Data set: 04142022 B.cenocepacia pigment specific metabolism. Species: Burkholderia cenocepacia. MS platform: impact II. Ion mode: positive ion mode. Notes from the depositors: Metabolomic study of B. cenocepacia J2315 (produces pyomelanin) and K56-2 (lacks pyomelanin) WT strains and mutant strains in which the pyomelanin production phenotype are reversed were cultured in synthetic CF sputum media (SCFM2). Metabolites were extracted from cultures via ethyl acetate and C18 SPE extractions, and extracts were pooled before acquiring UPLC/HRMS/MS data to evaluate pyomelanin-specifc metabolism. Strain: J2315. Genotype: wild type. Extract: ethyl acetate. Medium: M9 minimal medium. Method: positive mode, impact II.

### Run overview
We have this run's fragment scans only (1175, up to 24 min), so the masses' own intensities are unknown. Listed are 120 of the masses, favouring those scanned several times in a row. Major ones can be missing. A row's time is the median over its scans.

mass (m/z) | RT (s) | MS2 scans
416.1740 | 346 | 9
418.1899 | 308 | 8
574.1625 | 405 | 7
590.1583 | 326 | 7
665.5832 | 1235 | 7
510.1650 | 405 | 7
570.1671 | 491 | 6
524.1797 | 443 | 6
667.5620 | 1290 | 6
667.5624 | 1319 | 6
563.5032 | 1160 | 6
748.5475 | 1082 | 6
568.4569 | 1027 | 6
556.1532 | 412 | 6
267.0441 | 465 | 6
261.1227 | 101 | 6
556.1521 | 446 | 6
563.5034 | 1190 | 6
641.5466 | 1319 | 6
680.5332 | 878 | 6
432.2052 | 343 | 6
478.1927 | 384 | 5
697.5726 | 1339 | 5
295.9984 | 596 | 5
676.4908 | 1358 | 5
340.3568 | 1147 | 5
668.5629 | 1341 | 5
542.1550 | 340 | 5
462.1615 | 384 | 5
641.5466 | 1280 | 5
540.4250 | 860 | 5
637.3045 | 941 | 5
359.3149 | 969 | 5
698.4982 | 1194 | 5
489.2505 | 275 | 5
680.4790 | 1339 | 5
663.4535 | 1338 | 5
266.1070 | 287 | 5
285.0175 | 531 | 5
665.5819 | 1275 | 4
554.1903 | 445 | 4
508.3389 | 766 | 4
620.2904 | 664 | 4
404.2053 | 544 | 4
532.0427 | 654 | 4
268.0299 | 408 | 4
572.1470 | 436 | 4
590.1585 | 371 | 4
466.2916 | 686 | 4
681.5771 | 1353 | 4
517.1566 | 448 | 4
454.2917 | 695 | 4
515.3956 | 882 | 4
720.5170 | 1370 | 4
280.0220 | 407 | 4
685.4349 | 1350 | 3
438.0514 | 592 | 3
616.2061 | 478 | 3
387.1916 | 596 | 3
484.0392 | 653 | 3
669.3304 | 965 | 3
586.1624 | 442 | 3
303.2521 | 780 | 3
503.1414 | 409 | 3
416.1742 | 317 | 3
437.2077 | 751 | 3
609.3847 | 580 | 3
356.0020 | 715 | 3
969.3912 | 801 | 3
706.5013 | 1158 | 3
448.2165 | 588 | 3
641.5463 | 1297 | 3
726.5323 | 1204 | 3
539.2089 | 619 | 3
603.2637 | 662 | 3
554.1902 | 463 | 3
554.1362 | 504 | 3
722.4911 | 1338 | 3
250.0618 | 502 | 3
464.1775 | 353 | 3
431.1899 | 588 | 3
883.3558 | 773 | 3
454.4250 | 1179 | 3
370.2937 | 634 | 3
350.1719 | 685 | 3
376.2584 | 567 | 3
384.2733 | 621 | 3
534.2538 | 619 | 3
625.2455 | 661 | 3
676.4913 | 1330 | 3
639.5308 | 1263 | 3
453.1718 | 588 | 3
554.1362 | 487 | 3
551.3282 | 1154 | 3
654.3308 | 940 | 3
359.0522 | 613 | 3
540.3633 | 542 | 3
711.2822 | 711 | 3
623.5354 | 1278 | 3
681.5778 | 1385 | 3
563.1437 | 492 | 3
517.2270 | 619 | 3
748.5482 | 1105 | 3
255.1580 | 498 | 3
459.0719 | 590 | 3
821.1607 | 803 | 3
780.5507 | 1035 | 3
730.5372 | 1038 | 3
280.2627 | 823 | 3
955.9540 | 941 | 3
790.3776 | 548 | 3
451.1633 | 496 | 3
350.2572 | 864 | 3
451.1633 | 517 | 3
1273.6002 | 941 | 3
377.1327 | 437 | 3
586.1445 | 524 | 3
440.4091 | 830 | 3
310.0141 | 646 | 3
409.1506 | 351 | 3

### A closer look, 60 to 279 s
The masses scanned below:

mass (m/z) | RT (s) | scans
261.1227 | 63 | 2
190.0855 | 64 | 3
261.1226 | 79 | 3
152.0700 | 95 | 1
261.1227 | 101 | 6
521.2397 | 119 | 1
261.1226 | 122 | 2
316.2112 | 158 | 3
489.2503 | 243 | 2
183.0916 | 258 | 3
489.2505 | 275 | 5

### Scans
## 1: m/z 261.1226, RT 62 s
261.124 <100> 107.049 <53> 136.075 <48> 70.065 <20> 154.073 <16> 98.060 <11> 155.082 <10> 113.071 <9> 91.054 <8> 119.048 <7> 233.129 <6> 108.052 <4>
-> [M+H]+ of cyclo(tyrosyl-prolyl) (C14H16N2O3); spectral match. c1cc(CC2N=C(O)C3CCCN3C2=O)ccc1O.
Fragment ions:
- 70.065 = C4H8N+ pyrrolinium (proline/pyrrolidine immonium)
- 91.054 = C7H7+ benzyl/tropylium
- 98.060 = C5H8NO+ loss of C9H9NO2
- 107.049 = C7H7O+ hydroxybenzyl
- 113.071 = C5H9N2O+ loss of C9H8O2
- 119.048 = C8H7O+ loss of C6H10N2O2
- 136.075 = C8H10NO+ tyrosine immonium
- 154.073 = C7H10N2O2+•
- 155.082 = C7H11N2O2+ (piece *C1N=C(O)C2CCCN2C1=O)
- 261.124 = precursor

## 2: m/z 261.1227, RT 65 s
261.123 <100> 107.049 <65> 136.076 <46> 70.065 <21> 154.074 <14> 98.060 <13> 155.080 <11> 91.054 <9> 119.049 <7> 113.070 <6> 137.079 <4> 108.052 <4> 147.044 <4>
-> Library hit: cyclo(tyrosyl-prolyl); C14H16N2O3; [M+H]+; O=C1C(Cc2ccc(O)cc2)N=C(O)C2CCCN12. Compound class: Organic acids and derivatives > Carboxylic acids and derivatives.
Fragment ions:
- 70.065 = C4H8N+ pyrrolinium (proline/pyrrolidine immonium)
- 91.054 = C7H7+ benzyl/tropylium
- 98.060 = C5H8NO+ loss of C9H9NO2
- 107.049 = C7H7O+ hydroxybenzyl
- 113.070 = C5H9N2O+ loss of C9H8O2
- 119.049 = C8H7O+ loss of C6H10N2O2
- 136.076 = C8H10NO+ tyrosine immonium
- 147.044 = C9H7O2+ loss of C5H10N2O
- 154.074 = C7H10N2O2+•
- 155.080 = C7H11N2O2+ (piece *C1N=C(O)C2CCCN2C1=O)
- 261.123 = precursor

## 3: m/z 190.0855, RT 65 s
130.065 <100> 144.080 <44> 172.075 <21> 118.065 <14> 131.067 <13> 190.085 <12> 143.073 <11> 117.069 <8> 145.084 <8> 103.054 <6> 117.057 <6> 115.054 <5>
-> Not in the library, but it fragments like Indolelactic acid (O=C(O)C(O)Cc1c[nH]c2ccccc12) offset by -15.9949 = -O. Formula C11H11NO2, [M+H]+. Suggests one oxygen fewer (a deoxy form). Treat the relationship as a lead only.
Fragment ions:
- 103.054 = C8H7+ loss of C3H5NO2
- 115.054 = C9H7+ loss of C2H5NO2
- 117.069 = C9H9+ loss of C2H3NO2
- 118.065 = C8H8N+ loss of C3H4O2
- 130.065 = C9H8N+ loss of C2H4O2
- 143.073 = C10H9N+•
- 144.080 = C10H10N+ loss of CH2O2
- 172.075 = C11H10NO+ loss of H2O
- 190.085 = precursor

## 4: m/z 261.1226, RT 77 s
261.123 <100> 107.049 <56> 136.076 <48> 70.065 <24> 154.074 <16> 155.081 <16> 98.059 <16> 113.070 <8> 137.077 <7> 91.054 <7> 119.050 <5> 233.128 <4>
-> Level 2: cyclo(tyrosyl-prolyl) | C14H16N2O3 | [M+H]+ | O=C1C(Cc2ccc(O)cc2)N=C(O)C2CCCN12 Stereochemistry is not determined. (Organic acids and derivatives > Carboxylic acids and derivatives).
Fragment ions:
- 70.065 = C4H8N+ pyrrolinium (proline/pyrrolidine immonium)
- 98.059 = C5H8NO+ loss of C9H9NO2
- 107.049 = C7H7O+ hydroxybenzyl
- 113.070 = C5H9N2O+ loss of C9H8O2
- 136.076 = C8H10NO+ tyrosine immonium
- 154.074 = C7H10N2O2+•
- 155.081 = C7H11N2O2+ (piece *C1N=C(O)C2CCCN2C1=O)
- 233.128 = C13H17N2O2+ loss of CO
- 261.123 = precursor

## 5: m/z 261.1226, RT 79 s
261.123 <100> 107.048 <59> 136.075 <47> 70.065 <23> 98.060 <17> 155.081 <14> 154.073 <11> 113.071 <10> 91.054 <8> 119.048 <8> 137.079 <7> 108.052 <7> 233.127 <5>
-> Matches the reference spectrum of cyclo(tyrosyl-prolyl). Formula C14H16N2O3, ion [M+H]+, structure O=C1C(Cc2ccc(O)cc2)N=C(O)C2CCCN12. Belongs to Organic acids and derivatives > Carboxylic acids and derivatives.
Fragment ions:
- 70.065 = C4H8N+ pyrrolinium (proline/pyrrolidine immonium)
- 91.054 = C7H7+ benzyl/tropylium
- 98.060 = C5H8NO+ loss of C9H9NO2
- 107.048 = C7H7O+ hydroxybenzyl
- 113.071 = C5H9N2O+ loss of C9H8O2
- 119.048 = C8H7O+ loss of C6H10N2O2
- 136.075 = C8H10NO+ tyrosine immonium
- 154.073 = C7H10N2O2+•
- 155.081 = C7H11N2O2+ (piece *C1N=C(O)C2CCCN2C1=O)
- 233.127 = C13H17N2O2+ loss of CO
- 261.123 = precursor

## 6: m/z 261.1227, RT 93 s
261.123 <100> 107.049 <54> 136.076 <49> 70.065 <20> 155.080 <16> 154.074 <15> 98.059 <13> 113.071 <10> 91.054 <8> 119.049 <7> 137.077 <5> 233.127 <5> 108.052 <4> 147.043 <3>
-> [M+H]+ of cyclo(tyrosyl-prolyl) (C14H16N2O3); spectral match. O=C1C(Cc2ccc(O)cc2)N=C(O)C2CCCN12. Belongs to Carboxylic acids and derivatives.
Fragment ions:
- 70.065 = C4H8N+ pyrrolinium (proline/pyrrolidine immonium)
- 91.054 = C7H7+ benzyl/tropylium
- 98.059 = C5H8NO+ loss of C9H9NO2
- 107.049 = C7H7O+ hydroxybenzyl
- 113.071 = C5H9N2O+ loss of C9H8O2
- 119.049 = C8H7O+ loss of C6H10N2O2
- 136.076 = C8H10NO+ tyrosine immonium
- 147.043 = C9H7O2+ loss of C5H10N2O
- 154.074 = C7H10N2O2+•
- 155.080 = C7H11N2O2+ (piece *C1N=C(O)C2CCCN2C1=O)
- 233.127 = C13H17N2O2+ loss of CO
- 261.123 = precursor

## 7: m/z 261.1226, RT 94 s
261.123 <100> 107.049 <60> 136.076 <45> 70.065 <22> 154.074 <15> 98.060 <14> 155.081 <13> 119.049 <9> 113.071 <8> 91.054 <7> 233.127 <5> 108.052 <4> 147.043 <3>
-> [M+H]+, C14H16N2O3, O=C1C(Cc2ccc(O)cc2)N=C(O)C2CCCN12, cyclo(tyrosyl-prolyl) [level 2] Stereochemistry is not determined.
Fragment ions:
- 70.065 = C4H8N+ pyrrolinium (proline/pyrrolidine immonium)
- 91.054 = C7H7+ benzyl/tropylium
- 98.060 = C5H8NO+ loss of C9H9NO2
- 107.049 = C7H7O+ hydroxybenzyl
- 113.071 = C5H9N2O+ loss of C9H8O2
- 119.049 = C8H7O+ loss of C6H10N2O2
- 136.076 = C8H10NO+ tyrosine immonium
- 147.043 = C9H7O2+ loss of C5H10N2O
- 154.074 = C7H10N2O2+•
- 155.081 = C7H11N2O2+ (piece *C1N=C(O)C2CCCN2C1=O)
- 233.127 = C13H17N2O2+ loss of CO
- 261.123 = precursor

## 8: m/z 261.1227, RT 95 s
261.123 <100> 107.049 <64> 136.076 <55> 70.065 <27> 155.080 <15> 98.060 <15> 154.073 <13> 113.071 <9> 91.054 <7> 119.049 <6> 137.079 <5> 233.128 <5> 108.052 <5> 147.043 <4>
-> cyclo(tyrosyl-prolyl), C14H16N2O3, [M+H]+, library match (level 2). SMILES c1(O)ccc(CC2N=C(O)C3CCCN3C2=O)cc1 Stereochemistry is not determined. Belongs to Organic acids and derivatives / Carboxylic acids and derivatives.
Fragment ions:
- 70.065 = C4H8N+ pyrrolinium (proline/pyrrolidine immonium)
- 91.054 = C7H7+ benzyl/tropylium
- 98.060 = C5H8NO+ loss of C9H9NO2
- 107.049 = C7H7O+ hydroxybenzyl
- 113.071 = C5H9N2O+ loss of C9H8O2
- 119.049 = C8H7O+ loss of C6H10N2O2
- 136.076 = C8H10NO+ tyrosine immonium
- 147.043 = C9H7O2+ loss of C5H10N2O
- 154.073 = C7H10N2O2+•
- 155.080 = C7H11N2O2+ (piece *C1N=C(O)C2CCCN2C1=O)
- 233.128 = C13H17N2O2+ loss of CO
- 261.123 = precursor

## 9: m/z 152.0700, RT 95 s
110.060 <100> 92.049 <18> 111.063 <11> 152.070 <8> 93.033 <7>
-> Ion C8H10NO2+, likely [M+H]+ of C8H9NO2; structure open.
Fragment ions:
- 92.049 = C6H6N+ loss of C2H4O2
- 93.033 = C6H5O+ loss of C2H5NO
- 110.060 = C6H8NO+ loss of C2H2O
- 152.070 = precursor
Structure candidates for C8H9NO2 [M+H]+, most likely first:
- Acetaminophen, CC(=O)Nc1ccc(O)cc1 (43%)
- 2-Acetamidophenol, CC(=O)Nc1ccccc1O (18%)
- something else (39%)

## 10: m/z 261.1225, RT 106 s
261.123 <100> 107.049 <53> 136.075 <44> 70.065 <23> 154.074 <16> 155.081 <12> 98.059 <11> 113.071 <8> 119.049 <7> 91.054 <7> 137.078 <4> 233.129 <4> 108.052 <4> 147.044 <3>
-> cyclo(tyrosyl-prolyl), C14H16N2O3, [M+H]+, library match (level 2). SMILES O=C1C(Cc2ccc(O)cc2)N=C(O)C2CCCN12.
Fragment ions:
- 70.065 = C4H8N+ pyrrolinium (proline/pyrrolidine immonium)
- 91.054 = C7H7+ benzyl/tropylium
- 98.059 = C5H8NO+ loss of C9H9NO2
- 107.049 = C7H7O+ hydroxybenzyl
- 113.071 = C5H9N2O+ loss of C9H8O2
- 119.049 = C8H7O+ loss of C6H10N2O2
- 136.075 = C8H10NO+ tyrosine immonium
- 147.044 = C9H7O2+ loss of C5H10N2O
- 154.074 = C7H10N2O2+•
- 155.081 = C7H11N2O2+ (piece *C1N=C(O)C2CCCN2C1=O)
- 261.123 = precursor

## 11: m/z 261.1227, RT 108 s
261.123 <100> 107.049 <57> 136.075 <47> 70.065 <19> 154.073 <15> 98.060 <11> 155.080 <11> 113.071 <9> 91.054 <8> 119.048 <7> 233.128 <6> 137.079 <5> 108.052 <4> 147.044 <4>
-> Level 2: cyclo(tyrosyl-prolyl) | C14H16N2O3 | [M+H]+ | O=C1C(Cc2ccc(O)cc2)N=C(O)C2CCCN12. Compound class: Organic acids and derivatives / Carboxylic acids and derivatives.
Fragment ions:
- 70.065 = C4H8N+ pyrrolinium (proline/pyrrolidine immonium)
- 91.054 = C7H7+ benzyl/tropylium
- 98.060 = C5H8NO+ loss of C9H9NO2
- 107.049 = C7H7O+ hydroxybenzyl
- 113.071 = C5H9N2O+ loss of C9H8O2
- 119.048 = C8H7O+ loss of C6H10N2O2
- 136.075 = C8H10NO+ tyrosine immonium
- 147.044 = C9H7O2+ loss of C5H10N2O
- 154.073 = C7H10N2O2+•
- 155.080 = C7H11N2O2+ (piece *C1N=C(O)C2CCCN2C1=O)
- 233.128 = C13H17N2O2+ loss of CO
- 261.123 = precursor

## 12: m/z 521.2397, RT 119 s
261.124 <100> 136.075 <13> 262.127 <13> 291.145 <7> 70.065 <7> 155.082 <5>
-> The ion is C28H33N4O6+. Class: Carboxylic acids and derivatives.
Fragment ions:
- 70.065 = C4H8N+
- 136.075 = C8H10NO+
- 155.082 = C7H11N2O2+
- 261.124 = C14H17N2O3+
- 291.145 = C14H19N4O3+

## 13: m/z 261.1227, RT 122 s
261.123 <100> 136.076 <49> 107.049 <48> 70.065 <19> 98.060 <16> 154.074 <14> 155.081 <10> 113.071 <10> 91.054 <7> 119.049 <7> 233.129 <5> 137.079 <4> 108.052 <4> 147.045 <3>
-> Level 2: cyclo(tyrosyl-prolyl) | C14H16N2O3 | [M+H]+ | O=C1C(Cc2ccc(O)cc2)N=C(O)C2CCCN12 No standard was run, so an isomer is possible.
Fragment ions:
- 70.065 = C4H8N+ pyrrolinium (proline/pyrrolidine immonium)
- 91.054 = C7H7+ benzyl/tropylium
- 98.060 = C5H8NO+ loss of C9H9NO2
- 107.049 = C7H7O+ hydroxybenzyl
- 113.071 = C5H9N2O+ loss of C9H8O2
- 119.049 = C8H7O+ loss of C6H10N2O2
- 136.076 = C8H10NO+ tyrosine immonium
- 154.074 = C7H10N2O2+•
- 155.081 = C7H11N2O2+ (piece *C1N=C(O)C2CCCN2C1=O)
- 233.129 = C13H17N2O2+ loss of CO
- 261.123 = precursor

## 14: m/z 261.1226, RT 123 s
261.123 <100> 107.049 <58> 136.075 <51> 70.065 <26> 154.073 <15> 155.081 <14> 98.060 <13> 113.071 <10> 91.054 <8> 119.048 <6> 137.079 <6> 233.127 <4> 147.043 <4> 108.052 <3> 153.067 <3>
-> C14H16N2O3, seen as [M+H]+. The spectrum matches cyclo(tyrosyl-prolyl), O=C1C(Cc2ccc(O)cc2)N=C(O)C2CCCN12 (MSI level 2). No standard was run, so an isomer is possible. Belongs to Organic acids and derivatives > Carboxylic acids and derivatives.
Fragment ions:
- 70.065 = C4H8N+ pyrrolinium (proline/pyrrolidine immonium)
- 91.054 = C7H7+ benzyl/tropylium
- 98.060 = C5H8NO+ loss of C9H9NO2
- 107.049 = C7H7O+ hydroxybenzyl
- 113.071 = C5H9N2O+ loss of C9H8O2
- 119.048 = C8H7O+ loss of C6H10N2O2
- 136.075 = C8H10NO+ tyrosine immonium
- 147.043 = C9H7O2+ loss of C5H10N2O
- 154.073 = C7H10N2O2+•
- 155.081 = C7H11N2O2+ (piece *C1N=C(O)C2CCCN2C1=O)
- 233.127 = C13H17N2O2+ loss of CO
- 261.123 = precursor

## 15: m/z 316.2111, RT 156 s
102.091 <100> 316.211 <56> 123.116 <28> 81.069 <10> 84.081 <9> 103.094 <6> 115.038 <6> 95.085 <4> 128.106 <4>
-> Ion C16H30NO5+, likely [M+H]+ of C16H29NO5; structure open. Class: Fatty Acyls.
Fragment ions:
- 81.069 = C6H9+
- 84.081 = C5H10N+
- 95.085 = C7H11+
- 102.091 = C5H12NO+
- 115.038 = C5H7O3+
- 123.116 = C9H15+ loss of C7H15NO5
- 128.106 = C7H14NO+ loss of C9H16O4
- 316.211 = precursor
Structure candidates for C16H29NO5 [M+H]+, most likely first:
- COC(=O)CCC(=O)OCCN1C(C)(C)CC(O)CC1(C)C (10%)
- CC1(C)CC(OC(=O)CCCC(=O)O)CC(C)(C)N1CCO (in silico) (3%)
- COC(=O)CCC(=O)OC1CC(C)(C)N(CCO)C(C)(C)C1 (in silico) (3%)
- something else (84%)

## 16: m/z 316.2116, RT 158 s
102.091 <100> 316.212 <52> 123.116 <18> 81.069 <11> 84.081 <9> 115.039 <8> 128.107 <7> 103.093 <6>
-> Ion C16H30NO5+, likely [M+H]+ of C16H29NO5; structure open. Class: Fatty Acyls.
Fragment ions:
- 81.069 = C6H9+
- 84.081 = C5H10N+
- 102.091 = C5H12NO+
- 115.039 = C5H7O3+
- 123.116 = C9H15+ loss of C7H15NO5
- 128.107 = C7H14NO+ loss of C9H16O4
- 316.212 = precursor
Structure candidates for C16H29NO5 [M+H]+, most likely first:
- COC(=O)CCC(=O)OCCN1C(C)(C)CC(O)CC1(C)C (10%)
- CC1(C)CC(OC(=O)CCCC(=O)O)CC(C)(C)N1CCO (in silico) (3%)
- COC(=O)CCC(=O)OC1CC(C)(C)N(CCO)C(C)(C)C1 (in silico) (3%)
- something else (84%)

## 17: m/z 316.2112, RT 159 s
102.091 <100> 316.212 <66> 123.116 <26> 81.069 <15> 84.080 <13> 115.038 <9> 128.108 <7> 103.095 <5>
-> Ion C16H30NO5+, likely [M+H]+ of C16H29NO5; structure open.
Fragment ions:
- 81.069 = C6H9+
- 84.080 = C5H10N+
- 102.091 = C5H12NO+
- 115.038 = C5H7O3+
- 123.116 = C9H15+ loss of C7H15NO5
- 316.212 = precursor
Structure candidates for C16H29NO5 [M+H]+, most likely first:
- COC(=O)CCC(=O)OCCN1C(C)(C)CC(O)CC1(C)C (10%)
- CC1(C)CC(OC(=O)CCCC(=O)O)CC(C)(C)N1CCO (in silico) (3%)
- COC(=O)CCC(=O)OC1CC(C)(C)N(CCO)C(C)(C)C1 (in silico) (3%)
- something else (84%)

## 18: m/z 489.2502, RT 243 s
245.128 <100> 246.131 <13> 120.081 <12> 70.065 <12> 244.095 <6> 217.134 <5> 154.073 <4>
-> The ion is C28H33N4O4+. Class: Carboxylic acids and derivatives.
Fragment ions:
- 70.065 = C4H8N+
- 120.081 = C8H10N+
- 244.095 = C14H14NO3+
- 245.128 = C14H17N2O2+

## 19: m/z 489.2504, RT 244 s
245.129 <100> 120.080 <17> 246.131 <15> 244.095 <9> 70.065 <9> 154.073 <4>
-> The ion is C28H33N4O4+. Class: Carboxylic acids and derivatives.
Fragment ions:
- 70.065 = C4H8N+
- 120.080 = C8H10N+
- 245.129 = C14H17N2O2+

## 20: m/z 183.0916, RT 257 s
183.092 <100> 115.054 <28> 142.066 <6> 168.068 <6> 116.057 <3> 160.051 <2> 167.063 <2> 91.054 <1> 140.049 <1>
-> Best structure, with high confidence: Harman, Cc1nccc2c1[nH]c1ccccc12 (C12H10N2, [M+H]+). Class: Harmala alkaloids.
Fragment ions:
- 91.054 = C7H7+ loss of C5H4N2
- 115.054 = C9H7+ loss of C3H4N2
- 140.049 = C10H6N+ loss of C2H5N
- 168.068 = C11H8N2+•
- 183.092 = precursor
Structure candidates for C12H10N2 [M+H]+, most likely first:
- Harman, Cc1nccc2c1[nH]c1ccccc12 (92%)
- something else (8%)

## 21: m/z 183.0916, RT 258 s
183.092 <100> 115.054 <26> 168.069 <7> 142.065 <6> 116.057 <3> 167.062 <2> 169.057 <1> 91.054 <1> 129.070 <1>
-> Best structure, with high confidence: Harman, Cc1nccc2c1[nH]c1ccccc12 (C12H10N2, [M+H]+).
Fragment ions:
- 91.054 = C7H7+ loss of C5H4N2
- 115.054 = C9H7+ loss of C3H4N2
- 129.070 = C10H9+ loss of C2H2N2
- 142.065 = C10H8N+ loss of C2H3N
- 168.069 = C11H8N2+•
- 183.092 = precursor
Structure candidates for C12H10N2 [M+H]+, most likely first:
- Harman, Cc1nccc2c1[nH]c1ccccc12 (92%)
- something else (8%)

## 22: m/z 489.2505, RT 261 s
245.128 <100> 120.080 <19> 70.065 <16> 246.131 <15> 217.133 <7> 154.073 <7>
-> The ion is C28H33N4O4+. Class: Carboxylic acids and derivatives.
Fragment ions:
- 70.065 = C4H8N+
- 120.080 = C8H10N+
- 217.133 = C13H17N2O+
- 245.128 = C14H17N2O2+

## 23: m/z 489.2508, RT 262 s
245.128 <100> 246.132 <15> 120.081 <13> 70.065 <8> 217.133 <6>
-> The ion is C28H33N4O4+. Class: Carboxylic acids and derivatives.
Fragment ions:
- 70.065 = C4H8N+
- 120.081 = C8H10N+
- 217.133 = C13H17N2O+
- 245.128 = C14H17N2O2+

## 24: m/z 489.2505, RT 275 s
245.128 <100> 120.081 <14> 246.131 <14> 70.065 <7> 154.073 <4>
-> The ion is C28H33N4O4+. Class: Carboxylic acids and derivatives.
Fragment ions:
- 70.065 = C4H8N+
- 120.081 = C8H10N+
- 245.128 = C14H17N2O2+

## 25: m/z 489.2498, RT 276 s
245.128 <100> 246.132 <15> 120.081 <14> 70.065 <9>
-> The ion is C28H33N4O4+. Class: Carboxylic acids and derivatives.
Fragment ions:
- 70.065 = C4H8N+
- 120.081 = C8H10N+
- 245.128 = C14H17N2O2+

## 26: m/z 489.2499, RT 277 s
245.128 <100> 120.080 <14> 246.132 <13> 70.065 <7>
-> The ion is C28H33N4O4+.
Fragment ions:
- 70.065 = C4H8N+
- 120.080 = C8H10N+
- 245.128 = C14H17N2O2+

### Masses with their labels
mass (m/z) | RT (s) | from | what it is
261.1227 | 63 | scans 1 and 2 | putatively cyclo(tyrosyl-prolyl), C14H16N2O3 [M+H]+
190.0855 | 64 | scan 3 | probably C11H11NO2 [M+H]+
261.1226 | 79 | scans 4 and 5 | putatively cyclo(tyrosyl-prolyl), C14H16N2O3 [M+H]+
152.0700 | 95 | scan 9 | probably C8H9NO2 [M+H]+
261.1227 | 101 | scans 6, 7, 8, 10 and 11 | putatively cyclo(tyrosyl-prolyl), C14H16N2O3 [M+H]+
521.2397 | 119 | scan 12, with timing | probably [2M+H]+ of the molecule that gives 261.1226 (putatively cyclo(tyrosyl-prolyl))
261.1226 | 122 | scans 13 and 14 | putatively cyclo(tyrosyl-prolyl), C14H16N2O3 [M+H]+
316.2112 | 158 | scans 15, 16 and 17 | probably C16H29NO5 [M+H]+
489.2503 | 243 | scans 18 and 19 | C28H33N4O4+
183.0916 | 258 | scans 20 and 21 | Harman, C12H10N2 [M+H]+
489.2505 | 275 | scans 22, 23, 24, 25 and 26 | C28H33N4O4+

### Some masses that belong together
- At 122 s, 2 masses probably come from one molecule, putatively cyclo(tyrosyl-prolyl) (C14H16N2O3): 261.1226 [M+H]+ and 521.2397 [2M+H]+.